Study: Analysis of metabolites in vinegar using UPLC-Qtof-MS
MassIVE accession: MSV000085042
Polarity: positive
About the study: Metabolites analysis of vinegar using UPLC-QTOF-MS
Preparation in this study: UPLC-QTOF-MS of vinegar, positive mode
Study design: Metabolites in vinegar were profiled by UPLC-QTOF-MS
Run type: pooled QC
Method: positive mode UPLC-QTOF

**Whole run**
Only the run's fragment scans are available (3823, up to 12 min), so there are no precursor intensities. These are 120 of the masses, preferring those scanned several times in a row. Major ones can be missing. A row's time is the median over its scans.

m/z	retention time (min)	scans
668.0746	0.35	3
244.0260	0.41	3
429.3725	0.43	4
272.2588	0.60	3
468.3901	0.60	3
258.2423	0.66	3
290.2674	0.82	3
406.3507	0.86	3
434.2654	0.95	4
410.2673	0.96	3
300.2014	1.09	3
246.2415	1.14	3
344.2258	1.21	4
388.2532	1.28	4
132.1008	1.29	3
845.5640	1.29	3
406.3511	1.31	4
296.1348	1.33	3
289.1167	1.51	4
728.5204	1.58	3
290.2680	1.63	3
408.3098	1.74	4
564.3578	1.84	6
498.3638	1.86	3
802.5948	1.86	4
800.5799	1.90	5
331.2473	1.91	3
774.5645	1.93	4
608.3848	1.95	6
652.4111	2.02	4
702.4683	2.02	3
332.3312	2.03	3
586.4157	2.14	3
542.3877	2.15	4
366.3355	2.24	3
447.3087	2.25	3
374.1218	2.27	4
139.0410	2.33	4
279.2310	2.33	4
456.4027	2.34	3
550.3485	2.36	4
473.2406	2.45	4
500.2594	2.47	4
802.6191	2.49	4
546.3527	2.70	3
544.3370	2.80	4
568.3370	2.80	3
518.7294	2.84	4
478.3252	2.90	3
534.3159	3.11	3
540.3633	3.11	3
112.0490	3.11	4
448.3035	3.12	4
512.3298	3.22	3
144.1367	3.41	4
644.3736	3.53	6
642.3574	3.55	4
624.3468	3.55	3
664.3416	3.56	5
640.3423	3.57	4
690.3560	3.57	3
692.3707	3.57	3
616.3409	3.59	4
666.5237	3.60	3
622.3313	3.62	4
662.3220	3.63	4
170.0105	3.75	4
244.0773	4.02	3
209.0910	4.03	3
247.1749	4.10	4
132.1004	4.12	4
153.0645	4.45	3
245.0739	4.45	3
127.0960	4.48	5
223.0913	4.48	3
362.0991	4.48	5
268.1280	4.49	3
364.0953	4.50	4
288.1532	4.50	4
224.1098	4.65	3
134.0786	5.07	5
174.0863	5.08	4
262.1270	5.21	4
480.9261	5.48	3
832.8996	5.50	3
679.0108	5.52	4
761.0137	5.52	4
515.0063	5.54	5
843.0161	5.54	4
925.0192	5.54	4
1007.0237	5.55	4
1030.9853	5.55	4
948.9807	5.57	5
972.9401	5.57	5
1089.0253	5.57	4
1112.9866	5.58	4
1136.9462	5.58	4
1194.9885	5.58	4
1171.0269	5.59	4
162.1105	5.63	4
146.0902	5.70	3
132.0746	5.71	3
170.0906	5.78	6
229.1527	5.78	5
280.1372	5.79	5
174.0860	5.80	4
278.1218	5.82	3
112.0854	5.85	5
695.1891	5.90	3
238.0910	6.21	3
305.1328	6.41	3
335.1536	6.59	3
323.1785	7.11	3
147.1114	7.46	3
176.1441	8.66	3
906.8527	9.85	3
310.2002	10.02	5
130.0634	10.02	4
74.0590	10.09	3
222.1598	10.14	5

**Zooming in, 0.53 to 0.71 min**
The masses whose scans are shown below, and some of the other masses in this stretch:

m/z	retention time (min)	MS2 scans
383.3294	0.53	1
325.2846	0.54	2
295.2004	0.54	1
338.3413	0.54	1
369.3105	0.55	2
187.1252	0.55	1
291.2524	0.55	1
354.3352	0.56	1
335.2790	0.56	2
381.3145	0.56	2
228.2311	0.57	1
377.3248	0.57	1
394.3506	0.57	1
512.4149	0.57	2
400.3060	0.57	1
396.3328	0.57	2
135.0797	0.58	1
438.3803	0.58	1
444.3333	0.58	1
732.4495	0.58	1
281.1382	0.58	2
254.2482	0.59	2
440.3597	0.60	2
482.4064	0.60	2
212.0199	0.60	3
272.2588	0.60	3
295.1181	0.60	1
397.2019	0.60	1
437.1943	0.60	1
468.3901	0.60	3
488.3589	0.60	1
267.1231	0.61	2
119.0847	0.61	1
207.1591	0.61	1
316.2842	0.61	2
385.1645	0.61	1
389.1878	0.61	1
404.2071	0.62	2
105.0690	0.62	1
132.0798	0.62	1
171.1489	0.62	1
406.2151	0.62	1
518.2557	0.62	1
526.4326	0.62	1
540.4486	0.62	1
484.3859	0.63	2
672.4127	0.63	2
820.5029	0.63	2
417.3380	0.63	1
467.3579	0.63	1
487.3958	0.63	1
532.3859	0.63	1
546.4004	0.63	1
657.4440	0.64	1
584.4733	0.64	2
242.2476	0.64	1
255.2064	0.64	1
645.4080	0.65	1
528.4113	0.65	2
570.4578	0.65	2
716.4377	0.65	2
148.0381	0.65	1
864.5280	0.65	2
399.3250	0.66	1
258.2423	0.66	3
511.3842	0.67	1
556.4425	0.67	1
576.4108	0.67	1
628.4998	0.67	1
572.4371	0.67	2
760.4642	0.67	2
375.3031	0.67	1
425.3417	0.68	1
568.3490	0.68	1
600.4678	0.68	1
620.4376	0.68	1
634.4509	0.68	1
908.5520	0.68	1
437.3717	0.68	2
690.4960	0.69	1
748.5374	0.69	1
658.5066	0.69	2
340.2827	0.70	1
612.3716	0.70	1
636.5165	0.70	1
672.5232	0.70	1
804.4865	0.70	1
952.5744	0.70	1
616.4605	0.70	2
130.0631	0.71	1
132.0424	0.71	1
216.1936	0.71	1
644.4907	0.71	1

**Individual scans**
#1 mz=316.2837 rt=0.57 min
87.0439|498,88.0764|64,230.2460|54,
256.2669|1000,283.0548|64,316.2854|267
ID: Small ions: 88.0764 C4H10NO+, 87.0439 C4H7O2+. No confident formula. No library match.

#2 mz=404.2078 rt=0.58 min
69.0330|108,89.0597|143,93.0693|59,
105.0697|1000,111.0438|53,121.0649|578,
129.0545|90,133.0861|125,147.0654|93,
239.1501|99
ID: Ion C22H30NO6+, likely [M+NH4]+ of C22H26O6; structure open.
Chance of each structure for C22H26O6 [M+NH4]+: Cc1ccc(C2OC3COC(c4ccc(C)cc4)OC3C(C(O)CO)O2)cc1 (47%); Cc1ccc(C2OCC(C(O)C(O)C3COC(c4ccc(C)cc4)O3)O2)cc1 (9%); Cc1ccccc1C1OC2COC(c3ccccc3C)OC2C(C(O)CO)O1 (4%); Cc1ccc(C2OCC(C3OC(c4ccc(C)cc4)OC3C(O)CO)O2)cc1 (3%); not listed (37%)
Peaks: 147.0654 = C6H11O4+; 129.0545 = C6H9O3+; 121.0649 = C8H9O+; 111.0438 = C6H7O2+; 105.0697 = C8H9+; 93.0693 = C7H9+; 69.0330 = C4H5O+

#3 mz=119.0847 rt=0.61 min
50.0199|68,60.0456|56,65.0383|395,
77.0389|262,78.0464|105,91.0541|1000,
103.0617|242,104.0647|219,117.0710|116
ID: Ion formula C9H11+; adduct and structure open. Class: Benzene and substituted derivatives.
Peaks: 91.0541 = C7H7+ (loss of C2H4); 77.0389 = C6H5+ (loss of C3H6); 65.0383 = C5H5+ (loss of C4H6)

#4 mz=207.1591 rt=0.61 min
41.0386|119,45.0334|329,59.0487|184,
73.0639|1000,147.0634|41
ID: Ion C10H23O4+, likely [M+H]+ of C10H22O4; structure open. Class: Organooxygen compounds.
Chance of each structure for C10H22O4 [M+H]+: COCC(C)OCC(C)OCC(C)O (44%); 2-[2-(2-methoxypropoxy)propoxy]propan-1-ol, COC(C)COC(C)COC(C)CO (4%); not listed (52%)
Peaks: 73.0639 = C4H9O+ (loss of C6H14O3); 59.0487 = C3H7O+ (loss of C7H16O3); 45.0334 = C2H5O+ (loss of C8H18O3); 41.0386 = C3H5+

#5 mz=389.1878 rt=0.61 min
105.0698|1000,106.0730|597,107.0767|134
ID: Ranked ion formulas (unconfirmed): C21H29N2O3S+ 0.11. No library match.

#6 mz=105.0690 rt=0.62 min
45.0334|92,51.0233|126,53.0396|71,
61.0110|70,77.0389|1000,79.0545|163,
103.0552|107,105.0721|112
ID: Ion formula C8H9+; adduct and structure open.
Peaks: 79.0545 = C6H7+ (loss of C2H2); 77.0389 = C6H5+ (loss of C2H4); 53.0396 = C4H5+ (loss of C4H4); 51.0233 = C4H3+ (loss of C4H6)

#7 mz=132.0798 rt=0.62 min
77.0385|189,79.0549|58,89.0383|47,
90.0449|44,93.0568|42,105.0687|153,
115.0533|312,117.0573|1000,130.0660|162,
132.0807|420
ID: Ion formula C9H10N+; adduct and structure open.
Peaks: 132.0807 = precursor; 115.0533 = C9H7+ (loss of NH3); 105.0687 = C8H9+ (loss of HCN); 89.0383 = C7H5+ (loss of C2H5N); 79.0549 = C6H7+ (loss of C3H3N); 77.0385 = C6H5+ (loss of C3H5N)

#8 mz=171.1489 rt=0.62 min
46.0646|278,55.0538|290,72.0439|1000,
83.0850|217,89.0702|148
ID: 3-Cyclohexyl-1,1-dimethylurea, CN(C)C(=O)NC1CCCCC1; C9H18N2O, [M+H]+. No standard was run. Class: Organic carbonic acids and derivatives.
Chance of each structure for C9H18N2O [M+H]+: 3-Cyclohexyl-1,1-dimethylurea, CN(C)C(=O)NC1CCCCC1 (92%); not listed (8%)
Peaks: 89.0702 = C3H9N2O+ (loss of C6H10); 83.0850 = C6H11+ from *C1CCCCC1; 72.0439 = C3H6NO+ (loss of C6H13N); 55.0538 = C4H7+ (loss of C5H12N2O); 46.0646 = C2H8N+ (loss of C7H11NO)

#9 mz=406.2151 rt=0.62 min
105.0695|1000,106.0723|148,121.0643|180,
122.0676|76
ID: Best ion formula, uncertain: C24H28N3O3+.
Peaks: 121.0643 = C8H9O+; 105.0695 = C8H9+

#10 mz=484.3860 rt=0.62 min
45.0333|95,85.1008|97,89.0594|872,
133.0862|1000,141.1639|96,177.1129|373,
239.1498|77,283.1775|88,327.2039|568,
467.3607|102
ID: Ion formula C24H54NO8+; adduct and structure open. Class: Organooxygen compounds.
Peaks: 141.1639 = C10H21+; 133.0862 = C6H13O3+; 89.0594 = C4H9O2+; 85.1008 = C6H13+; 45.0333 = C2H5O+

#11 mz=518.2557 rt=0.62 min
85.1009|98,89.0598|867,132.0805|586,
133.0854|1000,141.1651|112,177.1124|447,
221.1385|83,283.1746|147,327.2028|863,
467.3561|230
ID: Small ions: 89.0598 C4H9O2+, 85.1009 C6H13+. Commonly read as 89.0598 (polyethylene glycol unit), though other structures fit. Ranked ion formulas (unconfirmed): C24H40NO11+ 0.22. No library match.

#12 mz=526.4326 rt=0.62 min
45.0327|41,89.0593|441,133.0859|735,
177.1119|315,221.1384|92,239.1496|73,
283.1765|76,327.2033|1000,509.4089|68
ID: Ion C27H60NO8+, likely [M+NH4]+ of C27H56O8; structure open. Class: Organooxygen compounds.
Chance of each structure for C27H56O8 [M+NH4]+: CCCCCCCCCCCCCOCCOCCOCCOCCOCCOCCOCCO (19%); CCCCCCCCCCCC(C)OCCOCCOCCOCCOCCOCCOCCO (in silico) (10%); not listed (71%)
Peaks: 45.0327 = C2H5O+

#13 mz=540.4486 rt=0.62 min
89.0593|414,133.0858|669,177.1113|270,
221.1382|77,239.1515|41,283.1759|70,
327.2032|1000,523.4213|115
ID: [M+NH4]+ of C28H58O8; a weak lead is CCCCCCCCCCCCCCOCCOCCOCCOCCOCCOCCOCCO or something close to it. Class: Organooxygen compounds.
Peaks: 523.4213 = C28H59O8+ (loss of NH3); 327.2032 = C14H31O8+

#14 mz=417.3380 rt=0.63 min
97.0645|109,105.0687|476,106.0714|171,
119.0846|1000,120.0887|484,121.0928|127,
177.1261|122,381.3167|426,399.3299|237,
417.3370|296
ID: Best ion formula, uncertain: C27H45O3+. This ion alone may not settle the call.
Peaks: 417.3370 = precursor; 381.3167 = C27H41O+ (loss of 2 H2O); 177.1261 = C12H17O+; 119.0846 = C9H11+; 105.0687 = C8H9+; 97.0645 = C6H9O+

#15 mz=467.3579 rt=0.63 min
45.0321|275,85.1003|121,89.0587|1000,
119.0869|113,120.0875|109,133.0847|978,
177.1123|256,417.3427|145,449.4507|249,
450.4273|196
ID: Best ion formula, uncertain: C24H51O8+.
Chance of each structure for C24H50O8 [M+H]+: CCCCCCCCCCOCCOCCOCCOCCOCCOCCOCCO (49%); not listed (51%)
Peaks: 177.1123 = C8H17O4+; 133.0847 = C6H13O3+; 89.0587 = C4H9O2+; 85.1003 = C6H13+; 45.0321 = C2H5O+

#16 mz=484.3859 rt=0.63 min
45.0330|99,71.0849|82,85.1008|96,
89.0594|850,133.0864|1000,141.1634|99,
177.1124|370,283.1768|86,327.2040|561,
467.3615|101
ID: [M+NH4]+ of C24H50O8; a weak lead is CCCCCCCCCCOCCOCCOCCOCCOCCOCCOCCO or something close to it. Class: Organooxygen compounds.
Peaks: 177.1124 = C8H17O4+; 141.1634 = C10H21+; 133.0864 = C6H13O3+; 89.0594 = C4H9O2+; 85.1008 = C6H13+; 71.0849 = C5H11+; 45.0330 = C2H5O+

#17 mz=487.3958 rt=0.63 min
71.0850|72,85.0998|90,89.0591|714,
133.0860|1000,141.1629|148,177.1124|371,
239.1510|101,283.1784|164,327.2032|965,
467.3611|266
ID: Small ions: 141.1629 C10H21+, 89.0591 C4H9O2+, 85.0998 C6H13+, 71.0850 C5H11+. Commonly read as 89.0591 (polyethylene glycol unit), though other structures fit. No confident formula. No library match.

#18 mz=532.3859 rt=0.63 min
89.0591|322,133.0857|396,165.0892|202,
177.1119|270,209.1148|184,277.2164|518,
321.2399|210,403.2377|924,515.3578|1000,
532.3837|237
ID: Likely CC(C)(C)CC(C)(C)c1ccc(OCCOCCOCCOCCOCCOCCOCCO)cc1 (C28H50O8, [M+NH4]+). Class: Benzene and substituted derivatives.
Chance of each structure for C28H50O8 [M+NH4]+: CC(C)(C)CC(C)(C)c1ccc(OCCOCCOCCOCCOCCOCCOCCO)cc1 (71%); CCCCCC(C)(C)c1ccc(OCCOCCOCCOCCOCCOCCOCCO)cc1 (3%); not listed (26%)
Peaks: 532.3837 = precursor; 515.3578 = C28H51O8+ (loss of NH3); 277.2164 = C18H29O2+ from *CCOCCOc1ccc(C(C)(C)CC(C)(C)C)cc1; 209.1148 = C12H17O3+; 165.0892 = C10H13O2+

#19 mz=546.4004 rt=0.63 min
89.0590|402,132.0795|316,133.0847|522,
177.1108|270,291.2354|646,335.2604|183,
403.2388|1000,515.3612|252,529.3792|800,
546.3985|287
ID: Ion formula C29H56NO8+; adduct and structure open.

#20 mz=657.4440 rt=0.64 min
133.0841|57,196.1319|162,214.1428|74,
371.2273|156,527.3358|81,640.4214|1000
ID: Tentatively Enniatin B, CC(C)C1OC(=O)C(C(C)C)N(C)C(=O)C(C(C)C)OC(=O)C(C(C)C)N(C)C(=O)C(C(C)C)OC(=O)C(C(C)C)N(C)C1=O (C33H57N3O9, [M+NH4]+).

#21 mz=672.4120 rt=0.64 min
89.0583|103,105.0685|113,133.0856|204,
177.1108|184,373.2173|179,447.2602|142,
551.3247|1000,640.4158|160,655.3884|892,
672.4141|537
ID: Mass differences fit NH3 to 655.3884. Ranked ion formulas (unconfirmed): C35H64NO7P2+ 0.54. Assuming C35H64NO7P2+: assigned product ions: 655.3884 C35H61O7P2+, 551.3247 C27H53O7P2+, 105.0685 C8H9+. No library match.

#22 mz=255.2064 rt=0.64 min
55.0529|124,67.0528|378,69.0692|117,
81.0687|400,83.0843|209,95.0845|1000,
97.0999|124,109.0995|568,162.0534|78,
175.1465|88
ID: Best ion formula, uncertain: C14H27N2O2+. May be an in-source fragment.
Peaks: 175.1465 = C13H19+; 109.0995 = C8H13+ (loss of C6H14N2O2); 97.0999 = C7H13+ (loss of C7H14N2O2); 95.0845 = C7H11+ (loss of C7H16N2O2); 83.0843 = C6H11+ (loss of C8H16N2O2); 81.0687 = C6H9+ (loss of C8H18N2O2); 69.0692 = C5H9+ (loss of C9H18N2O2); 67.0528 = C5H7+ (loss of C9H20N2O2); 55.0529 = C4H7+

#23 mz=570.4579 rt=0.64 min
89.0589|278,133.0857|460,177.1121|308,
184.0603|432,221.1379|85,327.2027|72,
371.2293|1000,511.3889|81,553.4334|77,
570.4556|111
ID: Ion formula C29H64NO9+; adduct and structure open.
Peaks: 570.4556 = precursor; 553.4334 = C29H61O9+ (loss of NH3); 371.2293 = C16H35O9+ (loss of C13H29N); 327.2027 = C14H31O8+; 221.1379 = C10H21O5+; 184.0603 = C8H10NO4+; 177.1121 = C8H17O4+; 133.0857 = C6H13O3+; 89.0589 = C4H9O2+

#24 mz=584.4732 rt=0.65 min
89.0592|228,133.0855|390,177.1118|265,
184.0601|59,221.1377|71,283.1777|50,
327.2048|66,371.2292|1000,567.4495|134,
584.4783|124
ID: Ion C30H66NO9+, likely [M+NH4]+ of C30H62O9; structure open.
Chance of each structure for C30H62O9 [M+NH4]+: CCCCCCCCCCCCCCOCCOCCOCCOCCOCCOCCOCCOCCO (43%); CCCCCCCCCCCCC(C)OCCOCCOCCOCCOCCOCCOCCOCCO (in silico) (5%); not listed (52%)
Peaks: 567.4495 = C30H63O9+ (loss of NH3); 371.2292 = C16H35O9+; 221.1377 = C10H21O5+; 184.0601 = C8H10NO4+; 177.1118 = C8H17O4+; 133.0855 = C6H13O3+; 89.0592 = C4H9O2+

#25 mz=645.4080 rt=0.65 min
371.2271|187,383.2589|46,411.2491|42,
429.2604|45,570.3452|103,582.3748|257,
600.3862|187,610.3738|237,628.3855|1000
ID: Mass differences fit NH3 to 628.3855, H2O + NH3 to 610.3738, CH3NO to 600.3862. Ranked ion formulas (unconfirmed): C36H57N2O8+ 0.24. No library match.

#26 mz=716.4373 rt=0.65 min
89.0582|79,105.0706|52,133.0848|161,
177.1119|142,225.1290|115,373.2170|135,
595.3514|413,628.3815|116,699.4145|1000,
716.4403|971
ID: Mass differences fit NH3 to 699.4145. Small ions: 89.0582 C4H9O2+. Ranked ion formulas (unconfirmed): C39H62N3O9+ 0.12. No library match.

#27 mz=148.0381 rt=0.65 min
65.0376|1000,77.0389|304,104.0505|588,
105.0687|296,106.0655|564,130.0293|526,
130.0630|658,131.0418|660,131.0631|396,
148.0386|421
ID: Ion C8H6NO2+, likely [M+H]+ of C8H5NO2; structure open. Much of the strong signal is not assigned to this ion.

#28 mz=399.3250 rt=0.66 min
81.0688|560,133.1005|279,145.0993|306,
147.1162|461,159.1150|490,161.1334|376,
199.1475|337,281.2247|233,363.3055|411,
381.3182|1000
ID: Ion formula C27H43O2+; adduct and structure open.
Peaks: 363.3055 = C27H39+ (loss of 2 H2O); 281.2247 = C21H29+ (loss of C6H14O2); 199.1475 = C15H19+; 161.1334 = C12H17+; 159.1150 = C12H15+; 147.1162 = C11H15+; 145.0993 = C11H13+; 133.1005 = C10H13+; 81.0688 = C6H9+

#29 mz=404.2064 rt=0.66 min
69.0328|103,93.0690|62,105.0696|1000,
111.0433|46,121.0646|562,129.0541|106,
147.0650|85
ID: Ion C22H30NO6+, likely [M+NH4]+ of C22H26O6; structure open.
Chance of each structure for C22H26O6 [M+NH4]+: Cc1ccc(C2OC3COC(c4ccc(C)cc4)OC3C(C(O)CO)O2)cc1 (47%); Cc1ccc(C2OCC(C(O)C(O)C3COC(c4ccc(C)cc4)O3)O2)cc1 (9%); Cc1ccccc1C1OC2COC(c3ccccc3C)OC2C(C(O)CO)O1 (4%); Cc1ccc(C2OCC(C3OC(c4ccc(C)cc4)OC3C(O)CO)O2)cc1 (3%); not listed (37%)
Peaks: 147.0650 = C6H11O4+; 129.0541 = C6H9O3+; 121.0646 = C8H9O+; 111.0433 = C6H7O2+; 105.0696 = C8H9+; 93.0690 = C7H9+; 69.0328 = C4H5O+

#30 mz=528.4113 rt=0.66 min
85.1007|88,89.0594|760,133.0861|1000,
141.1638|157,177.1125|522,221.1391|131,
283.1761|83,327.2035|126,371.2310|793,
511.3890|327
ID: Mass differences fit NH3 to 511.3890. Small ions: 141.1638 C10H21+, 89.0594 C4H9O2+, 85.1007 C6H13+. Commonly read as 89.0594 (polyethylene glycol unit), though other structures fit. No confident formula. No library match.

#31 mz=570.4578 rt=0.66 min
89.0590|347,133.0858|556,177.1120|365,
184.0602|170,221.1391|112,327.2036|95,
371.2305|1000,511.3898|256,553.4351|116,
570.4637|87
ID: Ion C29H64NO9+, likely [M+NH4]+ of C29H60O9; structure open.
Chance of each structure for C29H60O9 [M+NH4]+: CCCCCCCCCCCC(C)OCCOCCOCCOCCOCCOCCOCCOCCO (23%); CCCCCCCCCCCCCOCCOCCOCCOCCOCCOCCOCCOCCO (6%); CCCCCCC(CCCCCC)OCCOCCOCCOCCOCCOCCOCCOCCO (in silico) (3%); not listed (68%)
Peaks: 184.0602 = C8H10NO4+; 177.1120 = C8H17O4+; 133.0858 = C6H13O3+; 89.0590 = C4H9O2+

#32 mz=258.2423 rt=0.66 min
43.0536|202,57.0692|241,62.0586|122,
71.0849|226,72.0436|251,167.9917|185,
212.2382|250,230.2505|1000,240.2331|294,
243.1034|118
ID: Ion C15H32NO2+, likely [M+H]+ of C15H31NO2; structure open.
Chance of each structure for C15H31NO2 [M+H]+: CCCCCCCCCCCCN(C=O)CCO (in silico) (20%); not listed (80%)
Peaks: 240.2331 = C15H30NO+ (loss of H2O); 212.2382 = C14H30N+ (loss of CH2O2); 72.0436 = C3H6NO+ (loss of C12H26O); 71.0849 = C5H11+ (loss of C10H21NO2); 62.0586 = C2H8NO+ (loss of C13H24O); 57.0692 = C4H9+; 43.0536 = C3H7+

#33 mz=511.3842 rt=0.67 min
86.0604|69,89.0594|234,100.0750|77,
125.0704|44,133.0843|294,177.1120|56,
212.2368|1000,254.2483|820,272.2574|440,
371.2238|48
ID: Small ions: 89.0594 C4H9O2+, 86.0604 C4H8NO+. Commonly read as 89.0594 (polyethylene glycol unit), though other structures fit. No confident formula. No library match.

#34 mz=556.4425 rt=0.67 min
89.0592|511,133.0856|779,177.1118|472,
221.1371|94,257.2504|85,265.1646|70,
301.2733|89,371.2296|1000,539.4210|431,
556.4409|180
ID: Ion C28H62NO9+, likely [M+NH4]+ of C28H58O9; structure open. Class: Organooxygen compounds.
Chance of each structure for C28H58O9 [M+NH4]+: Octaethylene glycol monododecyl ether, CCCCCCCCCCCCOCCOCCOCCOCCOCCOCCOCCOCCO (52%); CCCCCCCCCCC(C)OCCOCCOCCOCCOCCOCCOCCOCCO (in silico) (4%); CCCCCCCCCC(CC)OCCOCCOCCOCCOCCOCCOCCOCCO (in silico) (3%); not listed (41%)
Peaks: 556.4409 = precursor; 371.2296 = C16H35O9+ (loss of C12H27N); 301.2733 = C18H37O3+; 265.1646 = C12H25O6+; 221.1371 = C10H21O5+; 177.1118 = C8H17O4+; 133.0856 = C6H13O3+; 89.0592 = C4H9O2+

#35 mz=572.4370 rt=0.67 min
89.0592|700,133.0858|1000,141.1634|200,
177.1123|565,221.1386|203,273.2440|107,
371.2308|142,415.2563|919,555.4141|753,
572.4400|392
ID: [M+NH4]+ of C28H58O10; a weak lead is CCCCCCCCCCOCCOCCOCCOCCOCCOCCOCCOCCOCCO or something close to it.
Chance of each structure for C28H58O10 [M+NH4]+: CCCCCCCCCCOCCOCCOCCOCCOCCOCCOCCOCCOCCO (38%); not listed (62%)
Peaks: 572.4400 = precursor; 221.1386 = C10H21O5+; 177.1123 = C8H17O4+; 141.1634 = C10H21+; 133.0858 = C6H13O3+; 89.0592 = C4H9O2+

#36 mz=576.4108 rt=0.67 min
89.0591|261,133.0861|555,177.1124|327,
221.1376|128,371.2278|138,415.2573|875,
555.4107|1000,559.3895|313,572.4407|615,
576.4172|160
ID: Mass differences fit NH3 to 559.3895. Small ions: 89.0591 C4H9O2+. Commonly read as 89.0591 (polyethylene glycol unit), though other structures fit. No confident formula. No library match.

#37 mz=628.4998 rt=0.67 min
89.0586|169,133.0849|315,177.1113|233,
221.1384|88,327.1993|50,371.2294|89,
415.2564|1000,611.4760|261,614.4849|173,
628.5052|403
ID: Ion formula C32H70NO10+; adduct and structure open.

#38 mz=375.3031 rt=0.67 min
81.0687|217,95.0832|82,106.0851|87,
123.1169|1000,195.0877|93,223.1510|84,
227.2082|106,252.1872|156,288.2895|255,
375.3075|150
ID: Ranked ion formulas (unconfirmed): C28H39+ 0.60. Assuming C28H39+: assigned ions: 123.1169 C9H15+, 95.0832 C7H11+, 81.0687 C6H9+. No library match.

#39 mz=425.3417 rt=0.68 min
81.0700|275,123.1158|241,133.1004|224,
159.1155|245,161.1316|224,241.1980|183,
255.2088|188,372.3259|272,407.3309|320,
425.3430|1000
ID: Best ion formula, uncertain: C29H45O2+.
Peaks: 425.3430 = precursor; 407.3309 = C29H43O+ (loss of H2O); 255.2088 = C19H27+ (loss of C10H18O2); 161.1316 = C12H17+; 159.1155 = C12H15+; 133.1004 = C10H13+; 123.1158 = C9H15+; 81.0700 = C6H9+

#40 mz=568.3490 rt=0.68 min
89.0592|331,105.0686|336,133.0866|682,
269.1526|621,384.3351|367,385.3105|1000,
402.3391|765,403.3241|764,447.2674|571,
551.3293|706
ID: Small ions: 89.0592 C4H9O2+. Commonly read as 89.0592 (polyethylene glycol unit), though other structures fit. No confident formula. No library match.

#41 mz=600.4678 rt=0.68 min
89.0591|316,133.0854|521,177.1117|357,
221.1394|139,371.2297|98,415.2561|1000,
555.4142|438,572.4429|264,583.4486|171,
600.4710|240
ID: [M+NH4]+ of C30H62O10; a weak lead is Polidocanol, CCCCCCCCCCCCOCCOCCOCCOCCOCCOCCOCCOCCOCCO or something close to it. Class: Organooxygen compounds.
Peaks: 600.4710 = precursor; 415.2561 = C18H39O10+ (loss of C12H27N); 177.1117 = C8H17O4+; 133.0854 = C6H13O3+; 89.0591 = C4H9O2+

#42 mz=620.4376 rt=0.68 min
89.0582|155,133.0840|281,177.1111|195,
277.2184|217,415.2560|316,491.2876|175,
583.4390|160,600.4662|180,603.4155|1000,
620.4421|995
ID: Mass differences fit NH3 to 603.4155. Small ions: 89.0582 C4H9O2+. Commonly read as 89.0582 (polyethylene glycol unit), though other structures fit. No confident formula. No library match.

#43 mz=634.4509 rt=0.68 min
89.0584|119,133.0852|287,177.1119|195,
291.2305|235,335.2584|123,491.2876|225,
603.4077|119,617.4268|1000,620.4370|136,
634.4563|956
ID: Tentatively Nonoxynol-9, CCCCCCCCCc1ccc(OCCOCCOCCOCCOCCOCCOCCOCCOCCO)cc1 (C33H60O10, [M+NH4]+). Class: Phenol ethers.
Chance of each structure for C33H60O10 [M+NH4]+: Nonoxynol-9, CCCCCCCCCc1ccc(OCCOCCOCCOCCOCCOCCOCCOCCOCCO)cc1 (62%); CCC(C)CCC(CC)c1ccc(OCCOCCOCCOCCOCCOCCOCCOCCOCCO)cc1 (7%); CCC(C)CC(C)(CC)c1ccc(OCCOCCOCCOCCOCCOCCOCCOCCOCCO)cc1 (6%); CCCCCCC(C)(C)c1ccc(OCCOCCOCCOCCOCCOCCOCCOCCOCCO)cc1 (4%); not listed (21%)
Peaks: 620.4370 = C32H62NO10+ (loss of CH2); 617.4268 = C33H61O10+ (loss of NH3); 603.4077 = C32H59O10+ (loss of CH5N); 491.2876 = C24H43O10+ (loss of C9H21N); 291.2305 = C19H31O2+; 177.1119 = C8H17O4+; 133.0852 = C6H13O3+; 89.0584 = C4H9O2+

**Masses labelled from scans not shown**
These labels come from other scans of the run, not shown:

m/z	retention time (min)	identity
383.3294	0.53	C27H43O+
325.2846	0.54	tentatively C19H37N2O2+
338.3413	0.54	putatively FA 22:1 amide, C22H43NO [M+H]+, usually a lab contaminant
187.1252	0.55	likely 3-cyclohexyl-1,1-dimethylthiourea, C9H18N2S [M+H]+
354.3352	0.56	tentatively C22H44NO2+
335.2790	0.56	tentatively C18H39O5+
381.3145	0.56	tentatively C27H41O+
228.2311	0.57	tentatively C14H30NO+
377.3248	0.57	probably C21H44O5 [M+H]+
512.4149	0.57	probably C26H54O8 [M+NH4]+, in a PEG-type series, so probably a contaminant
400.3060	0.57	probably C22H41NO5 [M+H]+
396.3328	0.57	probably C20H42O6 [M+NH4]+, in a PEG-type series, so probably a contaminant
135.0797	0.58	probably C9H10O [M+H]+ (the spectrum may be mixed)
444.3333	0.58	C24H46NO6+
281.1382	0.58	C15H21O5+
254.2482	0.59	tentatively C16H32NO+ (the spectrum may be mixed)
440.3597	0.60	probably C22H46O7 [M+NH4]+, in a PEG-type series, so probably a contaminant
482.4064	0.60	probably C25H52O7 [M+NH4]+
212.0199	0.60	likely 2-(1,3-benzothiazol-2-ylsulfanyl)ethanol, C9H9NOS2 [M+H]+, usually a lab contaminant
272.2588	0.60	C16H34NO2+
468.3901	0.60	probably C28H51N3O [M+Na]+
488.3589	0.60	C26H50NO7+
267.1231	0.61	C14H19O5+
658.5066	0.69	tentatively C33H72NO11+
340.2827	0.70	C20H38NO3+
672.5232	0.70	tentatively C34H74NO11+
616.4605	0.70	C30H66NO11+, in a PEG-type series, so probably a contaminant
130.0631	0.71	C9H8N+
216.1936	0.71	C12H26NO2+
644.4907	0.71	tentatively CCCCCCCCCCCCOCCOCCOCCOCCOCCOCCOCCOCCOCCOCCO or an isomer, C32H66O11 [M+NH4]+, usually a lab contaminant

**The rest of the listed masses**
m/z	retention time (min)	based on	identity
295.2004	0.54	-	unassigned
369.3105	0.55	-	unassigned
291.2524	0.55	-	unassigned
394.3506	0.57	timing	probably [M+NH4]+ of the molecule that gives 377.3248 (C21H44O5)
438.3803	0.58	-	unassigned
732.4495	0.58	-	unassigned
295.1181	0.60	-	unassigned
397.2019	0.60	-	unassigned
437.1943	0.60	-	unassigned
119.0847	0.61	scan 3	C9H11+
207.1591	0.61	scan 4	probably C10H22O4 [M+H]+
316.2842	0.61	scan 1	unassigned
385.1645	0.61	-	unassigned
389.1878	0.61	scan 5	unassigned
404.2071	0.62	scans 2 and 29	probably C22H26O6 [M+NH4]+
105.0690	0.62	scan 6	C8H9+
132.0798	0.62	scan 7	C9H10N+
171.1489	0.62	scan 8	3-Cyclohexyl-1,1-dimethylurea, C9H18N2O [M+H]+
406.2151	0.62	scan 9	tentatively C24H28N3O3+
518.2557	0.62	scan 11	unassigned
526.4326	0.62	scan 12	probably C27H56O8 [M+NH4]+
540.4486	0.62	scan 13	tentatively CCCCCCCCCCCCCCOCCOCCOCCOCCOCCOCCOCCO or an isomer, C28H58O8 [M+NH4]+, usually a lab contaminant
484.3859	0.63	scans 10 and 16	tentatively CCCCCCCCCCOCCOCCOCCOCCOCCOCCOCCO or an isomer, C24H50O8 [M+NH4]+, usually a lab contaminant
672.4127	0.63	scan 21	unassigned
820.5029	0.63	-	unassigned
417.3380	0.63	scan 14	tentatively C27H45O3+
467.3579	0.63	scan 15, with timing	probably [M+H]+ of the molecule that gives 484.3859 (tentatively CCCCCCCCCCOCCOCCOCCOCCOCCOCCOCCO or an isomer), usually a lab contaminant
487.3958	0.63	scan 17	unassigned
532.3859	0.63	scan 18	likely CC(C)(C)CC(C)(C)c1ccc(OCCOCCOCCOCCOCCOCCOCCO)cc1, C28H50O8 [M+NH4]+, usually a lab contaminant
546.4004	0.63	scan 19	probably C29H56NO8+
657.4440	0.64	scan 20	tentatively Enniatin B, C33H57N3O9 [M+NH4]+
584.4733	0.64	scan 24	probably C30H62O9 [M+NH4]+
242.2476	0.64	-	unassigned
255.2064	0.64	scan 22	tentatively C14H27N2O2+
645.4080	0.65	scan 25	unassigned
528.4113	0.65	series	likely a PEG-type polymer or detergent, one of a series with steps of C2H4O
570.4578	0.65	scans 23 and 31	probably C29H60O9 [M+NH4]+
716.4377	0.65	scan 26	unassigned
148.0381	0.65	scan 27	probably C8H5NO2 [M+H]+ (the spectrum may be mixed)
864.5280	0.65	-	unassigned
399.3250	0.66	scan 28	C27H43O2+
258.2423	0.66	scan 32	probably C15H31NO2 [M+H]+
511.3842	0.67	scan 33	unassigned
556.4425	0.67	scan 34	probably C28H58O9 [M+NH4]+, in a PEG-type series, so probably a contaminant
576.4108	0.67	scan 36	unassigned
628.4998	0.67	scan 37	probably C32H70NO10+
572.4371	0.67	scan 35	tentatively CCCCCCCCCCOCCOCCOCCOCCOCCOCCOCCOCCOCCO or an isomer, C28H58O10 [M+NH4]+, usually a lab contaminant
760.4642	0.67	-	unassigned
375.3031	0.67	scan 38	unassigned
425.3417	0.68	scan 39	tentatively C29H45O2+
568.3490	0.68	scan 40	unassigned
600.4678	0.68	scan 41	tentatively Polidocanol or an isomer, C30H62O10 [M+NH4]+, usually a lab contaminant
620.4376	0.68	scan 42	unassigned
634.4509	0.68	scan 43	tentatively Nonoxynol-9, C33H60O10 [M+NH4]+, usually a lab contaminant
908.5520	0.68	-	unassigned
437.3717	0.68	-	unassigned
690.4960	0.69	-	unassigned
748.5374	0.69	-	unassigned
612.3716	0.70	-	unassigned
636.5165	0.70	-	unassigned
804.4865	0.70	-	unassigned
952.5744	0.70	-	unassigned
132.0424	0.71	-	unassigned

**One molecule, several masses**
- At 0.57 min, 2 masses probably come from one molecule, C21H44O5: 377.3248 [M+H]+ and 394.3506 [M+NH4]+.
- At 0.63 min, 2 masses probably come from one molecule, tentatively CCCCCCCCCCOCCOCCOCCOCCOCCOCCOCCO or an isomer (C24H50O8), usually a lab contaminant: 484.3859 [M+NH4]+ and 467.3579 [M+H]+.